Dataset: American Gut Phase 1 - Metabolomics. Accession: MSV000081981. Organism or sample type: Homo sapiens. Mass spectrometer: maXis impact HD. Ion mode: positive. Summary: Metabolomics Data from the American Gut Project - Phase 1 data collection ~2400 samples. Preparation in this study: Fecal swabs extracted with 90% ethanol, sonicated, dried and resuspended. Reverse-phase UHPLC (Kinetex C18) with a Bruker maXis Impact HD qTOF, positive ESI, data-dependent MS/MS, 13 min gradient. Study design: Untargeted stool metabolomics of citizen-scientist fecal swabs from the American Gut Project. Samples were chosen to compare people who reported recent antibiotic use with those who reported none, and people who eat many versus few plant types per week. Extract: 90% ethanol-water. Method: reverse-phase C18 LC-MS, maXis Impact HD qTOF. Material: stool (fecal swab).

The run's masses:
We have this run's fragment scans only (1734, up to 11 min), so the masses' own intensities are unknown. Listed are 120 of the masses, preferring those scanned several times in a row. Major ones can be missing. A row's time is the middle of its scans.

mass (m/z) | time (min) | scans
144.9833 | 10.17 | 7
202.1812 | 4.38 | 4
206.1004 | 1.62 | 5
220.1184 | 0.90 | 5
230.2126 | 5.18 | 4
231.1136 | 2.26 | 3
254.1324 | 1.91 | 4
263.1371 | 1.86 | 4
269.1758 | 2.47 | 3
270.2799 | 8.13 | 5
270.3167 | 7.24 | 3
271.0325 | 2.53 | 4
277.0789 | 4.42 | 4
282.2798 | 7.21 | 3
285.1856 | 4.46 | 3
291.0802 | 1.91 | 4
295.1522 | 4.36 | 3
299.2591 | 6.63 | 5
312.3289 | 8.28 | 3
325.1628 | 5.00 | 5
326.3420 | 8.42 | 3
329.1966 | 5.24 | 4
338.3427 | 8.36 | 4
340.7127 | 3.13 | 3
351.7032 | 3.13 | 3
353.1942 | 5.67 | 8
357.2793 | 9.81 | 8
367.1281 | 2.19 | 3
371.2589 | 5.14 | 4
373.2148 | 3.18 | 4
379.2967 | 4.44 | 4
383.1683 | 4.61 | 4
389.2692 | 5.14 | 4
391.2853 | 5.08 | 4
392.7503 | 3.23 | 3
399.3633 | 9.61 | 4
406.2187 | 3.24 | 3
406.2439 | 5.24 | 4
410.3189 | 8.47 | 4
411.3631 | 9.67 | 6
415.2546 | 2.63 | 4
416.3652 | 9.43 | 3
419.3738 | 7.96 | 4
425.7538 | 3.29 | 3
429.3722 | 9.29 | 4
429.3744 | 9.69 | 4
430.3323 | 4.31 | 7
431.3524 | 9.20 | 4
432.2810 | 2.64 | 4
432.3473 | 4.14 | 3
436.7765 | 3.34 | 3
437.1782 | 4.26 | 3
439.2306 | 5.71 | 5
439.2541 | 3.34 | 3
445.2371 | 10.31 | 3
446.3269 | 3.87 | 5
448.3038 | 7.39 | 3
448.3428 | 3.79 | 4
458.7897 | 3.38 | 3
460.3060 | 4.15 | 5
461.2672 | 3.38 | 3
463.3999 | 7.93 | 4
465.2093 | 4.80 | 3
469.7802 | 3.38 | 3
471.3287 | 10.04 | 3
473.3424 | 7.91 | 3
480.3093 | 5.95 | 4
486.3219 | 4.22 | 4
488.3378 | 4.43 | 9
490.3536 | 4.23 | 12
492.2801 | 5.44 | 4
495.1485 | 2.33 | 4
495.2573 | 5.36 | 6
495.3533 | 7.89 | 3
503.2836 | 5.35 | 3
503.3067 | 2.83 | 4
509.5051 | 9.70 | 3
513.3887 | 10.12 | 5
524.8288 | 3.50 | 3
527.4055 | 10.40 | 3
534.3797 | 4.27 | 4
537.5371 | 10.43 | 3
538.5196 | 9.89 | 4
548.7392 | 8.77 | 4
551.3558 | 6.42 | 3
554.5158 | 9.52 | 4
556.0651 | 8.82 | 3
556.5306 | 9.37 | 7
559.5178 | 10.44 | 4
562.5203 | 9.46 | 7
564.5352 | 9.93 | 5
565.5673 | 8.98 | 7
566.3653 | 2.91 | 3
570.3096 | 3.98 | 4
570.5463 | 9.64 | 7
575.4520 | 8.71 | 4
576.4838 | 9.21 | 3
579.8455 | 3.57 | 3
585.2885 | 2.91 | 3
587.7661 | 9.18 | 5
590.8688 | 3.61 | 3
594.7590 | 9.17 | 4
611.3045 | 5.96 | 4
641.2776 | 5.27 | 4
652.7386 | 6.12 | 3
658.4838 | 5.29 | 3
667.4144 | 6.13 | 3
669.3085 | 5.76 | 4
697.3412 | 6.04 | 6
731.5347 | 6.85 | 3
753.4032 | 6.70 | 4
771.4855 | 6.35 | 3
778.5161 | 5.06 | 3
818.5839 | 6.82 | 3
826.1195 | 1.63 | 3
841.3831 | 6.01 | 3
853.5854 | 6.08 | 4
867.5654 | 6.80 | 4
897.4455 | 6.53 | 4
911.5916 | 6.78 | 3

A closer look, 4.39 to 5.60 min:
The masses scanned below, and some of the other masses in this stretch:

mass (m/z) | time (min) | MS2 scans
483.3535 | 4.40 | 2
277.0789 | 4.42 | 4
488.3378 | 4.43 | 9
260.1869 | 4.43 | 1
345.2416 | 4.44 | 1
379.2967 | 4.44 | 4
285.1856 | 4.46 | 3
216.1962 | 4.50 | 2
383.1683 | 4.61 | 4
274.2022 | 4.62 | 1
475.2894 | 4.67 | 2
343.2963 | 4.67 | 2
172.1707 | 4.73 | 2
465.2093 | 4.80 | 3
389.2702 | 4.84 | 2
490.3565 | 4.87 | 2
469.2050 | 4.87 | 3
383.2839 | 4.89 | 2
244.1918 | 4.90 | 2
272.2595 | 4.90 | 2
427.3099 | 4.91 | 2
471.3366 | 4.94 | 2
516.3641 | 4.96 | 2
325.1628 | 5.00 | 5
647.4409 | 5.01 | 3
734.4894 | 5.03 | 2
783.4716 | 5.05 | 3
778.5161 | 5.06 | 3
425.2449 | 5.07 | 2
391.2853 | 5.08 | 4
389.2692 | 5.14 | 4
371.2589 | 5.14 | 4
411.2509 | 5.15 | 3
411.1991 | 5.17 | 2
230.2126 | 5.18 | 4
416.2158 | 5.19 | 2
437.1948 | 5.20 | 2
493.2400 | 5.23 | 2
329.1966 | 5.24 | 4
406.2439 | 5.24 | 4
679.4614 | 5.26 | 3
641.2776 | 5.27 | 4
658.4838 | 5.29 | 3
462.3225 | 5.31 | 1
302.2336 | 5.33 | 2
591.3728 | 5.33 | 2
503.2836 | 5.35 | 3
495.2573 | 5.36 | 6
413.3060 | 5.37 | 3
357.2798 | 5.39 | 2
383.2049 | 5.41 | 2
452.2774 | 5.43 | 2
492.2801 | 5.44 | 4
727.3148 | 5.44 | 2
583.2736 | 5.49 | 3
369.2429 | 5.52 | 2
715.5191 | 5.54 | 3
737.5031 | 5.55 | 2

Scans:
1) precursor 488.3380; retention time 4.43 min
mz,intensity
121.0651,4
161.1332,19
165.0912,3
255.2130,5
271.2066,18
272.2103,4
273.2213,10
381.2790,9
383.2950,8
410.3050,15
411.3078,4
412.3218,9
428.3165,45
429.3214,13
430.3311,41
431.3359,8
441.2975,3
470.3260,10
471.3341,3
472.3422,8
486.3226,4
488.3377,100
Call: Composition C29H46NO5+; not identified further.
Peak assignments:
- 121.0651: C8H9O+
- 161.1332: C12H17+
- 165.0912: C10H13O2+
- 271.2066: C19H27O+
- 273.2213: C19H29O+
- 381.2790: C26H37O2+
- 383.2950: C26H39O2+
- 410.3050: C27H40NO2+ (C2H6O3 lost)
- 412.3218: C27H42NO2+ (C2H4O3 lost)
- 428.3165: C27H42NO3+ (C2H4O2 lost)
- 430.3311: C27H44NO3+ (C2H2O2 lost)
- 470.3260: C29H44NO4+ (H2O lost)
- 488.3377: C29H46NO5+ (precursor)

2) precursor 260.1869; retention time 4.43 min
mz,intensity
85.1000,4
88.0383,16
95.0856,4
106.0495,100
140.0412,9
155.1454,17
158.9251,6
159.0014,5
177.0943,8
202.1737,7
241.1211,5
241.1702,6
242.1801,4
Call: Composition C13H26NO4+; not identified further. Likely class: Carboxylic acids and derivatives.
Peak assignments:
- 106.0495: C3H8NO3+

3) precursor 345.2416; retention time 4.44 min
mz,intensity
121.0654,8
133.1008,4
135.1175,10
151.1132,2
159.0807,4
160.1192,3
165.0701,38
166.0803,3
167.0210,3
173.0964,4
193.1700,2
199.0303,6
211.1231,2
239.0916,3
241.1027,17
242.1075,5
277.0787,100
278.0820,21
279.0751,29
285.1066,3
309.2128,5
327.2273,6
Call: Ion formula probably C22H33O3+. This scan alone may not settle the call. Some main peaks are unassigned, so the spectrum may be mixed.

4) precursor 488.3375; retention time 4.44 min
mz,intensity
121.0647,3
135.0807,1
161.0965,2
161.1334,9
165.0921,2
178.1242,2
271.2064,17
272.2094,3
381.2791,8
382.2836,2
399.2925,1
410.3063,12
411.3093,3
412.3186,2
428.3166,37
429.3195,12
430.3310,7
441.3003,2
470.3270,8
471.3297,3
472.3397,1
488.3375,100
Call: Likely formula C29H45NO5 ([M+H]+, ion C29H46NO5+). Likely class: Steroids and steroid derivatives.
Peak assignments:
- 121.0647: C8H9O+
- 161.0965: C11H13O+
- 161.1334: C12H17+
- 165.0921: C10H13O2+
- 271.2064: C19H27O+
- 381.2791: C26H37O2+
- 410.3063: C27H40NO2+ (C2H6O3 lost)
- 428.3166: C27H42NO3+ (C2H4O2 lost)
- 441.3003: C28H41O4+ (CH5NO lost)
- 470.3270: C29H44NO4+ (H2O lost)
- 488.3375: C29H46NO5+ (precursor)

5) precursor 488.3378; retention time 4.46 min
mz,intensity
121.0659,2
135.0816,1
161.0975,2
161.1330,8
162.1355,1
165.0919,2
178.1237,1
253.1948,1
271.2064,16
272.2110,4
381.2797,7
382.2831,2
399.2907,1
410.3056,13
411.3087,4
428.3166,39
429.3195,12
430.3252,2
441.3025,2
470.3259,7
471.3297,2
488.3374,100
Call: Composition C29H46NO5+; not identified further.
Peak assignments:
- 121.0659: C8H9O+
- 161.1330: C12H17+
- 165.0919: C10H13O2+
- 271.2064: C19H27O+
- 381.2797: C26H37O2+
- 410.3056: C27H40NO2+ (C2H6O3 lost)
- 428.3166: C27H42NO3+ (C2H4O2 lost)
- 441.3025: C28H41O4+ (CH5NO lost)
- 470.3259: C29H44NO4+ (H2O lost)
- 488.3374: C29H46NO5+ (precursor)

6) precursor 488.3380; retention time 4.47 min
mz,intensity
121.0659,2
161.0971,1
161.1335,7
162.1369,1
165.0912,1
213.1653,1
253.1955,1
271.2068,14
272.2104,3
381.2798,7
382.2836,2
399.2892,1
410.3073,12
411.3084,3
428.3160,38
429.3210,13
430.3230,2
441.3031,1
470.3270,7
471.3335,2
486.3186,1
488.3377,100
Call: Likely formula C29H45NO5 ([M+H]+, ion C29H46NO5+). Likely class: Steroids and steroid derivatives.
Peak assignments:
- 121.0659: C8H9O+
- 161.1335: C12H17+
- 271.2068: C19H27O+
- 381.2798: C26H37O2+
- 410.3073: C27H40NO2+ (C2H6O3 lost)
- 428.3160: C27H42NO3+ (C2H4O2 lost)
- 470.3270: C29H44NO4+ (H2O lost)
- 488.3377: C29H46NO5+ (precursor)

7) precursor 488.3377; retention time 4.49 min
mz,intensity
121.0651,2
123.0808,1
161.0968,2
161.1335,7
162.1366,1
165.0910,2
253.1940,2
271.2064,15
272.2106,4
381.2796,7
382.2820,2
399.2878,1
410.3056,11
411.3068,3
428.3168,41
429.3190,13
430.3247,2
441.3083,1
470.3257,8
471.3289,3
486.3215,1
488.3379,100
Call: Likely formula C29H45NO5 ([M+H]+, ion C29H46NO5+).
Peak assignments:
- 121.0651: C8H9O+
- 161.0968: C11H13O+
- 161.1335: C12H17+
- 165.0910: C10H13O2+
- 271.2064: C19H27O+
- 381.2796: C26H37O2+
- 410.3056: C27H40NO2+ (C2H6O3 lost)
- 428.3168: C27H42NO3+ (C2H4O2 lost)
- 488.3379: C29H46NO5+ (precursor)

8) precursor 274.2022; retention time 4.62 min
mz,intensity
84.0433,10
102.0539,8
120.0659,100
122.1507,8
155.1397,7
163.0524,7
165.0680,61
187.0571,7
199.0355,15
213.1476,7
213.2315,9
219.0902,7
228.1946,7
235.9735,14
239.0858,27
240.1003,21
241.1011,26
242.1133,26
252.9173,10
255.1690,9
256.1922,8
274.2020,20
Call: Likely formula C14H27NO4 ([M+H]+, ion C14H28NO4+). Some main peaks are unassigned, so the spectrum may be mixed.

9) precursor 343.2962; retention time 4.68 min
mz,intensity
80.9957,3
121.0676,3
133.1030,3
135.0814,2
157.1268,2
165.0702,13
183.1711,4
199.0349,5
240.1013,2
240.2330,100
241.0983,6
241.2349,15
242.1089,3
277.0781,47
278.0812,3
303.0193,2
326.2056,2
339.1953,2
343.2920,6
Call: Composition C19H39N2O3+; not identified further. Likely class: Carboxylic acids and derivatives.
Peak assignments:
- 240.2330: C15H30NO+

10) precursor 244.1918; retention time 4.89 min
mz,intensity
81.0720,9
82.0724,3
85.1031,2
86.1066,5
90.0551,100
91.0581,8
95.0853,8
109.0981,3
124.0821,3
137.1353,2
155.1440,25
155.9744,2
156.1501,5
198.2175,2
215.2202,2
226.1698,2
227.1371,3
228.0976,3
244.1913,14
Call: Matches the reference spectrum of Ala-C10:0. Formula C13H25NO3, ion [M+H]+, structure CCCCCCCCCC(=O)NC(C)C(=O)O.
Peak assignments:
- 90.0551: C3H8NO2+
- 95.0853: C7H11+
- 155.1440: C10H19O+ from *C(=O)CCCCCCCCC
- 244.1913: C13H26NO3+ (precursor)

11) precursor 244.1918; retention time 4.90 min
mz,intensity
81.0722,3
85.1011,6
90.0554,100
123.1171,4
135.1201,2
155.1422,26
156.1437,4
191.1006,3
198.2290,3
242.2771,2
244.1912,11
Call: [M+H]+ of C13H25NO3; a weak lead is Ala-C10:0, CCCCCCCCCC(=O)NC(C)C(=O)O or something close to it. This scan alone may not settle the call.
Peak assignments:
- 85.1011: C6H13+
- 90.0554: C3H8NO2+
- 244.1912: C13H26NO3+ (precursor)
Chance of each structure for C13H25NO3 [M+H]+:
- Ala-C10:0, CCCCCCCCCC(=O)NC(C)C(=O)O, p=22%
- something else, p=78%

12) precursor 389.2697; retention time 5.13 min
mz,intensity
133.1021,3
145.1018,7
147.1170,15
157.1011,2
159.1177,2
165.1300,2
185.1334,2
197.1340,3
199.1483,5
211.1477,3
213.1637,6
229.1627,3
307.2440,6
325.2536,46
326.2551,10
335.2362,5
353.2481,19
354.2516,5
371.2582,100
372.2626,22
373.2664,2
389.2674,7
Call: Composition C24H37O4+; not identified further.
Peak assignments:
- 145.1018: C11H13+
- 147.1170: C11H15+
- 199.1483: C15H19+
- 213.1637: C16H21+
- 325.2536: C23H33O+ (CH2O2 + H2O lost)
- 353.2481: C24H33O2+ (2 H2O lost)
- 371.2582: C24H35O3+ (H2O lost)
- 389.2674: C24H37O4+ (precursor)

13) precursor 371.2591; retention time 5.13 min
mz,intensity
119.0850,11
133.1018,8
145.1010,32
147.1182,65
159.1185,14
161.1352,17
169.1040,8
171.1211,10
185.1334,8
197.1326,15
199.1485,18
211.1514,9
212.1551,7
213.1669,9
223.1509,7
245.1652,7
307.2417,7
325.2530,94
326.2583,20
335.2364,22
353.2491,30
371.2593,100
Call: Composition C24H35O3+; not identified further. Likely class: Steroids and steroid derivatives.
Peak assignments:
- 119.0850: C9H11+
- 145.1010: C11H13+
- 185.1334: C14H17+
- 197.1326: C15H17+
- 199.1485: C15H19+
- 307.2417: C23H31+ (CH2O2 + H2O lost)
- 325.2530: C23H33O+ (CH2O2 lost)
- 353.2491: C24H33O2+ (H2O lost)
- 371.2593: C24H35O3+ (precursor)
Chance of each structure for C24H34O3 [M+H]+:
- CC(CCC(=O)O)C1CCC2C3C=CC4C=CCCC4(C)C3CC(=O)C12C (in silico), p=10%
- 3-Oxo-5beta-chola-8(14),11-dien-24-oic Acid, CC(CCC(=O)O)C1CCC2=C3CCC4CC(=O)CCC4(C)C3C=CC21C, p=4%
- something else, p=86%

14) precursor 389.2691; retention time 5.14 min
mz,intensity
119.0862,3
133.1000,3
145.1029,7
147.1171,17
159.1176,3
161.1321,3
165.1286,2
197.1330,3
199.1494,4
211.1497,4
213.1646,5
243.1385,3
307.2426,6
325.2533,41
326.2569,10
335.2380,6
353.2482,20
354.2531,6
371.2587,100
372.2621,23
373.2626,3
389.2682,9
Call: Composition C24H37O4+; not identified further.
Peak assignments:
- 147.1171: C11H15+
- 213.1646: C16H21+
- 307.2426: C23H31+
- 325.2533: C23H33O+ (CH2O2 + H2O lost)
- 335.2380: C24H31O+ (3 H2O lost)
- 353.2482: C24H33O2+ (2 H2O lost)
- 371.2587: C24H35O3+ (H2O lost)
- 389.2682: C24H37O4+ (precursor)

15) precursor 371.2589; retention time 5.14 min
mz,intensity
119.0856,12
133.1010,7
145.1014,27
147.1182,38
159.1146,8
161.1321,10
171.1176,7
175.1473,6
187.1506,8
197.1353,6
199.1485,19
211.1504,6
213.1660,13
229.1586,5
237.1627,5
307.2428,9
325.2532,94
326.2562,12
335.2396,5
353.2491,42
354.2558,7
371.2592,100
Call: Composition C24H35O3+; not identified further.
Peak assignments:
- 119.0856: C9H11+
- 145.1014: C11H13+
- 161.1321: C12H17+
- 171.1176: C13H15+
- 199.1485: C15H19+
- 229.1586: C16H21O+
- 307.2428: C23H31+ (CH2O2 + H2O lost)
- 325.2532: C23H33O+ (CH2O2 lost)
- 353.2491: C24H33O2+ (H2O lost)
- 371.2592: C24H35O3+ (precursor)
Chance of each structure for C24H34O3 [M+H]+:
- CC(CCC(=O)O)C1CCC2C3C=CC4C=CCCC4(C)C3CC(=O)C12C (in silico), p=10%
- 3-Oxo-5beta-chola-8(14),11-dien-24-oic Acid, CC(CCC(=O)O)C1CCC2=C3CCC4CC(=O)CCC4(C)C3C=CC21C, p=4%
- something else, p=86%

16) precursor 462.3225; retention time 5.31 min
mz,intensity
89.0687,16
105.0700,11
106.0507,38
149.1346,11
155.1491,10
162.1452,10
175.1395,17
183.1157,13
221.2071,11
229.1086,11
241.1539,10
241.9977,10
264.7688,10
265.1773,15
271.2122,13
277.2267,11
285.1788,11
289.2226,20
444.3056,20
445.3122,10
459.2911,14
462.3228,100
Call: Ion formula probably C27H44NO5+.

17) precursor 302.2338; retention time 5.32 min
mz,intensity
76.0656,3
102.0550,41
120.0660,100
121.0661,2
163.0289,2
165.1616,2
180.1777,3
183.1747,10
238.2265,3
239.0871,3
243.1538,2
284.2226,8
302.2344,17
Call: Likely formula C16H31NO4 ([M+H]+, ion C16H32NO4+).
Peak assignments:
- 102.0550: C4H8NO2+
- 120.0660: C4H10NO3+
- 183.1747: C12H23O+
- 284.2226: C16H30NO3+ (H2O lost)
- 302.2344: C16H32NO4+ (precursor)
Chance of each structure for C16H31NO4 [M+H]+:
- Thr-C12:0, CCCCCCCCCCCC(=O)NC(C(=O)O)C(C)O, p=21%
- something else, p=79%

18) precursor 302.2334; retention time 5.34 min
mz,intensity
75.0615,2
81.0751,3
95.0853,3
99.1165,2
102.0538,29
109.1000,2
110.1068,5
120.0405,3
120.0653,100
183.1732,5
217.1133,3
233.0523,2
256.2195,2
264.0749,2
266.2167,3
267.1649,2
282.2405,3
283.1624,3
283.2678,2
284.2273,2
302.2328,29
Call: Likely formula C16H31NO4 ([M+H]+, ion C16H32NO4+). This scan alone may not settle the call.
Peak assignments:
- 120.0653: C4H10NO3+
Chance of each structure for C16H31NO4 [M+H]+:
- Thr-C12:0, CCCCCCCCCCCC(=O)NC(C(=O)O)C(C)O, p=35%
- something else, p=65%

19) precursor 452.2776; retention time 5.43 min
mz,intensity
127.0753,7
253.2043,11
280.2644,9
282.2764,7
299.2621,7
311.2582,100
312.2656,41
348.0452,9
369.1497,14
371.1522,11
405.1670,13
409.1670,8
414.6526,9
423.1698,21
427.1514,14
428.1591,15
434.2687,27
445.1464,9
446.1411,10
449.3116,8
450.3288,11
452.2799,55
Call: LPE 16:1, C21H42NO7P, [M+H]+; lysophosphatidylethanolamine by its class-specific fragments.
Peak assignments:
- 127.0753: C7H11O2+
- 280.2644: C18H34NO+
- 311.2582: C19H35O3+
- 434.2687: C21H41NO6P+ (H2O lost)
- 452.2799: C21H43NO7P+ (precursor)

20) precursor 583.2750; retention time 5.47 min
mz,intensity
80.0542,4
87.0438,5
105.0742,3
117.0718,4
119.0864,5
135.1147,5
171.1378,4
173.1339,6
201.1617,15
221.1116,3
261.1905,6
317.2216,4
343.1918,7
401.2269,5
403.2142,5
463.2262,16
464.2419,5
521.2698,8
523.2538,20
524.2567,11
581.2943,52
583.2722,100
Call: Ion formula probably C27H44NaO12+. This scan alone may not settle the call.

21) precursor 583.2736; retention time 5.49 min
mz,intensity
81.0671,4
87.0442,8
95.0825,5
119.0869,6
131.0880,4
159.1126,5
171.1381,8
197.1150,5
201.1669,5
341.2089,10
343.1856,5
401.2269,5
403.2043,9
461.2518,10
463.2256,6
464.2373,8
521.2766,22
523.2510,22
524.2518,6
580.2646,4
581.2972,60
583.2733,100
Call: Ion formula probably C27H44NaO12+. This scan alone may not settle the call.

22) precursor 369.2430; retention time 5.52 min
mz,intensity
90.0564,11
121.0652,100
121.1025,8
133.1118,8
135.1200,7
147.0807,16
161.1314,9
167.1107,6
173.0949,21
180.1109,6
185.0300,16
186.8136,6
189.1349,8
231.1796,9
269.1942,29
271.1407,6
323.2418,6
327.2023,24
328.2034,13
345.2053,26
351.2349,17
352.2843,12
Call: Composition C24H33O3+; not identified further.

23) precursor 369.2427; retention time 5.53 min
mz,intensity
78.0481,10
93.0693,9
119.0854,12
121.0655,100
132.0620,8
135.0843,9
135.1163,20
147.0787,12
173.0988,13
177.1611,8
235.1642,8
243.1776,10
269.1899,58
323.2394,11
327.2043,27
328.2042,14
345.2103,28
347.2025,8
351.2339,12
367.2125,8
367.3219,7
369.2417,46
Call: Composition C24H33O3+; not identified further.
Peak assignments:
- 93.0693: C7H9+
- 119.0854: C9H11+
- 121.0655: C8H9O+
- 135.1163: C10H15+
- 269.1899: C19H25O+
- 328.2042: C21H28O3+•
- 351.2339: C24H31O2+ (H2O lost)
- 369.2417: C24H33O3+ (precursor)
Chance of each structure for C24H32O3 [M+H]+:
- CCC=CCOC1CC2C(CCC3(C)C(=O)CCC23)C2(C)C=CC(=O)C=C12, p=15%
- C=C(C)C(=O)OC1(C)CCC2C3CCC4=CC(=O)C=CC4(C)C3CCC21C, p=12%
- something else, p=73%

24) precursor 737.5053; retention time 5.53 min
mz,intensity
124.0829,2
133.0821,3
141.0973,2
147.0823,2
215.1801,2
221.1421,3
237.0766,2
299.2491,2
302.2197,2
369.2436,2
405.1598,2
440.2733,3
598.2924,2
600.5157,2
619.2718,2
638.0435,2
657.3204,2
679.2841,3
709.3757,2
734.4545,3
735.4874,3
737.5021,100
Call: Composition C36H74NaO13+; not identified further. Another ion of the same compound would help confirm this.

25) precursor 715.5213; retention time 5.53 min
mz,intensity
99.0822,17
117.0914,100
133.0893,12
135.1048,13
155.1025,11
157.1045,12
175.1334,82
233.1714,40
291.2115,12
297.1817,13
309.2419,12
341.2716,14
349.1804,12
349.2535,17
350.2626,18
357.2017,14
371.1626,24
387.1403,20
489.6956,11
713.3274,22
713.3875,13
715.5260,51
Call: Likely PPG (12), CC(O)COC(C)COC(C)COC(C)COC(C)COC(C)COC(C)COC(C)COC(C)COC(C)COC(C)COC(C)CO (C36H74O13, [M+H]+).

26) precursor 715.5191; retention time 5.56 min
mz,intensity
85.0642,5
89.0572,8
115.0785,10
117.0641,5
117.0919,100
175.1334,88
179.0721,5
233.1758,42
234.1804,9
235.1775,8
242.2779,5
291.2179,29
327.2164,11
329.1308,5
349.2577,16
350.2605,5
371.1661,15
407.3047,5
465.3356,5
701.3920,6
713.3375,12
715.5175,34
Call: Tentatively PPG (12), CC(O)COC(C)COC(C)COC(C)COC(C)COC(C)COC(C)COC(C)COC(C)COC(C)COC(C)COC(C)CO (C36H74O13, [M+H]+). Likely class: Organooxygen compounds.
Peak assignments:
- 85.0642: C5H9O+
- 117.0919: C6H13O2+
- 175.1334: C9H19O3+
- 233.1758: C12H25O4+
- 291.2179: C15H31O5+
- 327.2164: C18H31O5+
- 715.5175: C36H75O13+ (precursor)
Chance of each structure for C36H74O13 [M+H]+:
- PPG (12), CC(O)COC(C)COC(C)COC(C)COC(C)COC(C)COC(C)COC(C)COC(C)COC(C)COC(C)COC(C)CO, p=69%
- something else, p=31%

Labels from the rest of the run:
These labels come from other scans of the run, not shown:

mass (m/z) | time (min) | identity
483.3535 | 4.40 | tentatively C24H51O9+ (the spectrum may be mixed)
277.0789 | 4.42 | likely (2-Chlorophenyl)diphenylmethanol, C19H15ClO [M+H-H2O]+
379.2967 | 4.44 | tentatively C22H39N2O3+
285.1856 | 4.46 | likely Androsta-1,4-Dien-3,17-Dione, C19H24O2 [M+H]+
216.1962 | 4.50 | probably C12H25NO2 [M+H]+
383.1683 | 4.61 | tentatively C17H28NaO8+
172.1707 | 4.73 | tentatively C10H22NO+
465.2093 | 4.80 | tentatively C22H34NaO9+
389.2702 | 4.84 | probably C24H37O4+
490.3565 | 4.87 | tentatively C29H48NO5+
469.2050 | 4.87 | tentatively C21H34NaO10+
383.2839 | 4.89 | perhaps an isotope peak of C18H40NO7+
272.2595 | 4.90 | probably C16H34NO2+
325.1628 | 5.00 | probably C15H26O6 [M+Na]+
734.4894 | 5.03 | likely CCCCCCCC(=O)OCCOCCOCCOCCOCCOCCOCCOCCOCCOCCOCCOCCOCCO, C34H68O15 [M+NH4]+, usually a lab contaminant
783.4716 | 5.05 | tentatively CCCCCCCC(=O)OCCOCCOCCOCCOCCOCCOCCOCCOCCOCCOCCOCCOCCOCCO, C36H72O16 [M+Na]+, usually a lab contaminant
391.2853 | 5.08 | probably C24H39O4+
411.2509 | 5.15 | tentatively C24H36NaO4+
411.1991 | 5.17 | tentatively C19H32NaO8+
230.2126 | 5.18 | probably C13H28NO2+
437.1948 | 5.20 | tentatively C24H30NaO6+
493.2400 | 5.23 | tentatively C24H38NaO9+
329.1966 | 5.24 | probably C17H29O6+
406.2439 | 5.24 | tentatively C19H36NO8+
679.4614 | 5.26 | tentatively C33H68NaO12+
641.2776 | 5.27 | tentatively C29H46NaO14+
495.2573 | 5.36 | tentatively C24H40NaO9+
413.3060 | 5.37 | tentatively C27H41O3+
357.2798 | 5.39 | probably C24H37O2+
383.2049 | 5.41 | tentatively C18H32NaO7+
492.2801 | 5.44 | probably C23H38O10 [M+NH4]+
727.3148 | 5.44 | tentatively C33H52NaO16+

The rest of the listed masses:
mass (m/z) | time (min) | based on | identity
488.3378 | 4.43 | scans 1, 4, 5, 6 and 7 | probably C29H45NO5 [M+H]+
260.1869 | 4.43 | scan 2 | C13H26NO4+
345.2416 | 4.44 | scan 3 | tentatively C22H33O3+ (the spectrum may be mixed)
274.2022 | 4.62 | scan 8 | probably C14H27NO4 [M+H]+ (the spectrum may be mixed)
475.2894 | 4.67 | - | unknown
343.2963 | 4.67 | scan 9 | C19H39N2O3+
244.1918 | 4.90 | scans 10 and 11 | putatively Ala-C10:0, C13H25NO3 [M+H]+
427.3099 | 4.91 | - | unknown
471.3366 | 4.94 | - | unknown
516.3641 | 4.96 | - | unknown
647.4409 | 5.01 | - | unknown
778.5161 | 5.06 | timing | probably [M+NH4]+ of the molecule that gives 783.4716 (C36H72O16), usually a lab contaminant
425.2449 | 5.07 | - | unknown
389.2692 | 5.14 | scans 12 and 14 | C24H37O4+
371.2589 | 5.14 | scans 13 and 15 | C24H35O3+
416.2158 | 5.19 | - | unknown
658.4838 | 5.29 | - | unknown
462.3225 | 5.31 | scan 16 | tentatively C27H44NO5+
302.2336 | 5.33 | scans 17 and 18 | probably C16H31NO4 [M+H]+
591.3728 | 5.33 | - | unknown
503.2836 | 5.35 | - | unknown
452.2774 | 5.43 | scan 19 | LPE 16:1, C21H42NO7P [M+H]+
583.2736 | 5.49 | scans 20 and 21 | tentatively C27H44NaO12+
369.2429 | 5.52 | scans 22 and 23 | probably C24H33O3+
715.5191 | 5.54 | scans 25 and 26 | likely PPG (12), C36H74O13 [M+H]+, usually a lab contaminant
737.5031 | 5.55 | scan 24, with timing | probably [M+Na]+ of the molecule that gives 715.5191 (likely PPG (12)), usually a lab contaminant

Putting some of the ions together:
- At 5.05 min, 2 masses probably come from one molecule, tentatively CCCCCCCC(=O)OCCOCCOCCOCCOCCOCCOCCOCCOCCOCCOCCOCCOCCOCCO (C36H72O16), usually a lab contaminant: 783.4716 [M+Na]+ and 778.5161 [M+NH4]+.
- At 5.54 min, 2 masses probably come from one molecule, likely PPG (12) (C36H74O13), usually a lab contaminant: 715.5191 [M+H]+ and 737.5031 [M+Na]+.